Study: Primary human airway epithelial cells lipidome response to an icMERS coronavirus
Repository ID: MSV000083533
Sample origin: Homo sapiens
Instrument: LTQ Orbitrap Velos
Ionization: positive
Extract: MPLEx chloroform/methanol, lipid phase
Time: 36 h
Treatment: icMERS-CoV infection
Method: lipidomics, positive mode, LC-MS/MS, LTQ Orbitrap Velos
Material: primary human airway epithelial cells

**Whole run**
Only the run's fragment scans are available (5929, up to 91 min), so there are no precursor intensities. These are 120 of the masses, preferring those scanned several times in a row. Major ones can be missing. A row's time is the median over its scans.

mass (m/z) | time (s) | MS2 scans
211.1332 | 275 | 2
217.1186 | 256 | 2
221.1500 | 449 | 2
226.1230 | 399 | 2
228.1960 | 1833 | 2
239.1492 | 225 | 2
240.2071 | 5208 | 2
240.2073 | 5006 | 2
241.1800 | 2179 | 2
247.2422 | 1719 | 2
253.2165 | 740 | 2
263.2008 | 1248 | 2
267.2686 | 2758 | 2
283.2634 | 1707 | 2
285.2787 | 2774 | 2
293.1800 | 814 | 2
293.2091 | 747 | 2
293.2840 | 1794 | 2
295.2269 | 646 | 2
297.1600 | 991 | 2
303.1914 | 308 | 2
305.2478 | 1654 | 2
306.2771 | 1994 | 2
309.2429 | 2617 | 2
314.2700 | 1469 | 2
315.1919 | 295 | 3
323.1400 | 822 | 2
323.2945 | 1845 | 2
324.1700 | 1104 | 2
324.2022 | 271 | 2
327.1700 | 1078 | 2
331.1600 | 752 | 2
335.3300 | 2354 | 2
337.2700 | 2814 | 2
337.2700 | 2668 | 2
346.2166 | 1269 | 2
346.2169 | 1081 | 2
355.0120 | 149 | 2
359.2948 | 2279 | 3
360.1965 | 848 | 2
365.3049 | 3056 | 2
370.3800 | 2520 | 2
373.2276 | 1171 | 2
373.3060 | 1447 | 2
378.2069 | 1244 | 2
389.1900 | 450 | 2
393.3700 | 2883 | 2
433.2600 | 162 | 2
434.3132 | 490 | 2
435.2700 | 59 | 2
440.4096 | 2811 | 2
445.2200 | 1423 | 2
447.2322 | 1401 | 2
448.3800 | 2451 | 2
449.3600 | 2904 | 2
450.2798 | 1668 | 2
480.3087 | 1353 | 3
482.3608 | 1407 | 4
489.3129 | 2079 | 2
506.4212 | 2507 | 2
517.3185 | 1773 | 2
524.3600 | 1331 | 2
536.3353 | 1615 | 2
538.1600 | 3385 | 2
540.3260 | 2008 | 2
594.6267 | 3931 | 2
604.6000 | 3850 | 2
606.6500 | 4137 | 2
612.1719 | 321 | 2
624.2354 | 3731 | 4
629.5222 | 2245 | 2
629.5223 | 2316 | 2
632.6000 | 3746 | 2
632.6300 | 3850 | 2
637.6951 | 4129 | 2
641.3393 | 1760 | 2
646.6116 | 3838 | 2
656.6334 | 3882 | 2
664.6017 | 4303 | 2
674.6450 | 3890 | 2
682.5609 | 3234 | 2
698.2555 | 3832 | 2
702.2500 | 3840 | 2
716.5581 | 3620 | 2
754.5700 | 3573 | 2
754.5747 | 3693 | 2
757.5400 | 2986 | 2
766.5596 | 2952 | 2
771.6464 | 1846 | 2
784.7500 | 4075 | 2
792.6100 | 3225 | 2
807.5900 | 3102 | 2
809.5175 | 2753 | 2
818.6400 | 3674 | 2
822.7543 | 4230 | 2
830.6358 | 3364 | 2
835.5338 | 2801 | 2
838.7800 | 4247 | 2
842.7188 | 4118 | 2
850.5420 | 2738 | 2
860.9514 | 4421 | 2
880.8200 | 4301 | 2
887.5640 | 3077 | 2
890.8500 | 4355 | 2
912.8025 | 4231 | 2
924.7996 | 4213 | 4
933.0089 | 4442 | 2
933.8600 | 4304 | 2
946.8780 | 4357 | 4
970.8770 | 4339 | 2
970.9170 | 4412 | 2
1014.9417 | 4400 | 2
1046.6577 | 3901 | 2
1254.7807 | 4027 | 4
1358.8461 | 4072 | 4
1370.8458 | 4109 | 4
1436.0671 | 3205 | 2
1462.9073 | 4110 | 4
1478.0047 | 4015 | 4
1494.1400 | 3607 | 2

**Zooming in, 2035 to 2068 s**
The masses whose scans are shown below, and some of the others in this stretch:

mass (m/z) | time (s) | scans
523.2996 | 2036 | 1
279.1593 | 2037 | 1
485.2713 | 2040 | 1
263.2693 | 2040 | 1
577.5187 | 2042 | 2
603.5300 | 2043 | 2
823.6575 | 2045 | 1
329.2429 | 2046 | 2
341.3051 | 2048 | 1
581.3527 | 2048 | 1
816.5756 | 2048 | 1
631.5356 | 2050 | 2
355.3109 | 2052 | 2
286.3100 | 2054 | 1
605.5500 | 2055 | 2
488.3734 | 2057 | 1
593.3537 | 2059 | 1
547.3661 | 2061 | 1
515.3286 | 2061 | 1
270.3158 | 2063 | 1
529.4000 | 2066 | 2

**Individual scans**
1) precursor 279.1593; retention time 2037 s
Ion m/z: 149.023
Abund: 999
Ion C16H23O4+, likely [M+H]+ of C16H22O4; structure open. Confidence 0.99. Likely class: Benzene and substituted derivatives.
Peak assignments:
149.023: C8H5O3+

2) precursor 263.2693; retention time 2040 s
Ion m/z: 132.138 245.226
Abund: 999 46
Tentative composition C14H35N2O2+. Confidence 0.74.
Peak assignments:
132.138: C7H18NO+

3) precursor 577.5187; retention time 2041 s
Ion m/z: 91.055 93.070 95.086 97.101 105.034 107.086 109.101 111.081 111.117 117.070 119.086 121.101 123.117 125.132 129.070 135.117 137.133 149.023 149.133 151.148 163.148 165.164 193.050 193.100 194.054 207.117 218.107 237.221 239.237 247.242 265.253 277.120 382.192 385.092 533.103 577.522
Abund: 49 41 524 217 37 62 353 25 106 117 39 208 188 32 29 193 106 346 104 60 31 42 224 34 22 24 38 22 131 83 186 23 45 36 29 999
Ion C37H69O4+, likely [M+H-H2O]+ of C37H70O5; structure open. Confidence 0.91. Likely class: Glycerolipids.
Peak assignments:
577.522: C37H69O4+ precursor
265.253: C18H33O+
247.242: C18H31+
239.237: C16H31O+
237.221: C16H29O+
165.164: C12H21+
163.148: C12H19+
151.148: C11H19+
149.133: C11H17+
137.133: C10H17+
135.117: C10H15+
129.070: C10H9+
125.132: C9H17+
123.117: C9H15+
121.101: C9H13+
119.086: C9H11+
117.070: C9H9+
111.117: C8H15+
111.081: C7H11O+
109.101: C8H13+
107.086: C8H11+
105.034: C7H5O+
97.101: C7H13+
95.086: C7H11+
93.070: C7H9+
91.055: C7H7+

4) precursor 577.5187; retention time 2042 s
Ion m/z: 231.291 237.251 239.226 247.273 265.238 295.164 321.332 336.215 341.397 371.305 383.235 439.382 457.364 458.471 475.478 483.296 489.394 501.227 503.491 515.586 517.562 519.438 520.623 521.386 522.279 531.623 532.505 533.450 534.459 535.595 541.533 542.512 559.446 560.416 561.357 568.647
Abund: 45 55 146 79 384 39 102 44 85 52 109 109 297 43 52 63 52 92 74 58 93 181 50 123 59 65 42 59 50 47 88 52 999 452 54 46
Ion formula C37H69O4+; adduct and structure open. A better scan would help confirm this.

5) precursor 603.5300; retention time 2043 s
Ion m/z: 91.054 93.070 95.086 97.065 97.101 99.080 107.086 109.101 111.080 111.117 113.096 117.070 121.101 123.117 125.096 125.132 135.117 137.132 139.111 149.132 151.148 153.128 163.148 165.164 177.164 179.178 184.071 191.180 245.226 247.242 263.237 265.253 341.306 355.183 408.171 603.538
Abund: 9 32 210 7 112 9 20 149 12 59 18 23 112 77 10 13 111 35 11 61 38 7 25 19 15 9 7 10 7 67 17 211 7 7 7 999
Ion C39H71O4+, likely [M+H-H2O]+ of C39H72O5; structure open. Confidence 0.96. Likely class: Glycerolipids.
Peak assignments:
603.538: C39H71O4+ precursor
265.253: C18H33O+
263.237: C18H31O+
247.242: C18H31+
191.180: C14H23+
177.164: C13H21+
165.164: C12H21+
163.148: C12H19+
151.148: C11H19+
149.132: C11H17+
139.111: C9H15O+
137.132: C10H17+
135.117: C10H15+
125.132: C9H17+
125.096: C8H13O+
123.117: C9H15+
121.101: C9H13+
117.070: C9H9+
113.096: C7H13O+
111.117: C8H15+
111.080: C7H11O+
109.101: C8H13+
107.086: C8H11+
99.080: C6H11O+
97.101: C7H13+
95.086: C7H11+
93.070: C7H9+
91.054: C7H7+

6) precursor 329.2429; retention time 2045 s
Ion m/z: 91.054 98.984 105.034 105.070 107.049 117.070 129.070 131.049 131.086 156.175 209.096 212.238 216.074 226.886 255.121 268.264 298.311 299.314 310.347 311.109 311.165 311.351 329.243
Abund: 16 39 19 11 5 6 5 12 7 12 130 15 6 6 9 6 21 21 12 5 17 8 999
Fragments with one fitting formula: 156.175 C10H22N+, 105.070 C8H9+, 91.054 C7H7+.

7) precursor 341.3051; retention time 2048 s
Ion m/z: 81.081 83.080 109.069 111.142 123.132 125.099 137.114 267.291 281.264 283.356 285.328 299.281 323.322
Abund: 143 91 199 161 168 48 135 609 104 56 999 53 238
Tentative composition C21H41O3+. A better scan would help confirm this. Some main peaks are unassigned, so the spectrum may be mixed.

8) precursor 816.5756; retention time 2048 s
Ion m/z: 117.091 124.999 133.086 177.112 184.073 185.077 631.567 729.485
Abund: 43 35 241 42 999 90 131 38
Ion C44H83NO10P+, likely [M+H]+ of C44H82NO10P; structure open. Confidence 0.95. Likely class: Glycerophospholipids.
Peak assignments:
631.567: C41H75O4+
184.073: C5H15NO4P+
117.091: C6H13O2+

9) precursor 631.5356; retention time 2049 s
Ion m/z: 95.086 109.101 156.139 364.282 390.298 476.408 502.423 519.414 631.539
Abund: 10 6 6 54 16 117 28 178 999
Likely inorganic or metal-containing ion. A better scan would help confirm this. Confidence 0.71.

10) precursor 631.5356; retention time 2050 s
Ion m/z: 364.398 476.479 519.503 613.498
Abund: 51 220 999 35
Likely inorganic or metal-containing ion. A better scan would help confirm this. Confidence 0.70.

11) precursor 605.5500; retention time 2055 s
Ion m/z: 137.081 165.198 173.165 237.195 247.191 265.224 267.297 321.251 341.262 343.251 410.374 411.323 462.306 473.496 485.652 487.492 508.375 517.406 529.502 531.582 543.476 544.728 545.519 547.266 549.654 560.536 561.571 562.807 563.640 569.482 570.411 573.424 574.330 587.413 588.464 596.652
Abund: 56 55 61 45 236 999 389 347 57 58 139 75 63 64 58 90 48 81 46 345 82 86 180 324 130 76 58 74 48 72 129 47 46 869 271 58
Ion formula C39H73O4+; adduct and structure open. A better scan would help confirm this.

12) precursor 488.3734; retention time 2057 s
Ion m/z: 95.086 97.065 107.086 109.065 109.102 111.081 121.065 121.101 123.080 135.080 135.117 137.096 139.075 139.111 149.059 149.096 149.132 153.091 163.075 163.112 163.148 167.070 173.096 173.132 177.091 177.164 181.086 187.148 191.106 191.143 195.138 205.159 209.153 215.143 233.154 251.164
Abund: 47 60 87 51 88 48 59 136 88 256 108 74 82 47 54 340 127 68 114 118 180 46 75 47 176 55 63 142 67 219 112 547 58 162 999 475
Ion C30H50NO4+, likely [M+NH4]+ of C30H46O4; structure open. Confidence 0.96.
Peak assignments:
251.164: C15H23O3+
233.154: C15H21O2+
215.143: C15H19O+
209.153: C13H21O2+
205.159: C14H21O+
195.138: C12H19O2+
191.143: C13H19O+
191.106: C12H15O2+
187.148: C14H19+
181.086: C10H13O3+
177.164: C13H21+
177.091: C11H13O2+
173.132: C13H17+
173.096: C12H13O+
167.070: C9H11O3+
163.148: C12H19+
163.112: C11H15O+
163.075: C10H11O2+
153.091: C9H13O2+
149.132: C11H17+
149.096: C10H13O+
149.059: C9H9O2+
139.111: C9H15O+
139.075: C8H11O2+
137.096: C9H13O+
135.117: C10H15+
135.080: C9H11O+
123.080: C8H11O+
121.101: C9H13+
121.065: C8H9O+
111.081: C7H11O+
109.102: C8H13+
109.065: C7H9O+
107.086: C8H11+
97.065: C6H9O+
95.086: C7H11+

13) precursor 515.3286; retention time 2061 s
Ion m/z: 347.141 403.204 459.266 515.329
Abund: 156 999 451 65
Ion C31H48O4P+, likely [M+H]+ of C31H47O4P; structure open. Confidence 0.85.
Peak assignments:
515.329: C31H48O4P+ precursor
459.266: C27H40O4P+
403.204: C23H32O4P+
347.141: C19H24O4P+

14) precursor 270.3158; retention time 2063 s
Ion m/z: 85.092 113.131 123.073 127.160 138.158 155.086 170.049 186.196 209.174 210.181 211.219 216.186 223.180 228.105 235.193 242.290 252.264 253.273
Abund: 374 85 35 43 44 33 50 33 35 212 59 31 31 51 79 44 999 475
Tentative composition C18H40N+.

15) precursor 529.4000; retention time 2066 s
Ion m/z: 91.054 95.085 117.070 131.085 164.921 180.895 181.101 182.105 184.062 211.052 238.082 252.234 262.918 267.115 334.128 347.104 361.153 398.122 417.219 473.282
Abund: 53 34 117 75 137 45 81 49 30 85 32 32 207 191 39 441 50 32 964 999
Fragments with one fitting formula: 131.085 C10H11+, 117.070 C9H9+, 91.054 C7H7+.

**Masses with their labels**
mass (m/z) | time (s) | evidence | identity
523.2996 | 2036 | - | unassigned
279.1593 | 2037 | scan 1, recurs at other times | probably C16H22O4 [M+H]+ (perhaps background, or a peak's tail)
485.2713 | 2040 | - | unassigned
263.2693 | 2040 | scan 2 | tentatively C14H35N2O2+
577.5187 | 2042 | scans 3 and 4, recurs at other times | probably C37H70O5 [M+H-H2O]+ (perhaps background, or a peak's tail)
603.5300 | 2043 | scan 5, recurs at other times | probably C39H72O5 [M+H-H2O]+ (perhaps background, or a peak's tail)
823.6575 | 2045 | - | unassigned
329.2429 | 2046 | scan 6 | unassigned
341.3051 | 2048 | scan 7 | tentatively C21H41O3+ (the spectrum may be mixed)
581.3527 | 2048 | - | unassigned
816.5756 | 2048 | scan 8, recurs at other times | probably C44H82NO10P [M+H]+ (perhaps background, or a peak's tail)
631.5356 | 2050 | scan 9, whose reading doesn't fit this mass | unassigned
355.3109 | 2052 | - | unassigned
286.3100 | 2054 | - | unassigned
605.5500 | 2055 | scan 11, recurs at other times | probably C39H73O4+ (perhaps background, or a peak's tail)
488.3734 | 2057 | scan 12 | probably C30H46O4 [M+NH4]+
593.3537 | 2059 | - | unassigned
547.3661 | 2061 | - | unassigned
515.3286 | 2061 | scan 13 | probably C31H47O4P [M+H]+
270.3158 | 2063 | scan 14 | tentatively C18H40N+
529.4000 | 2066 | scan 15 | unassigned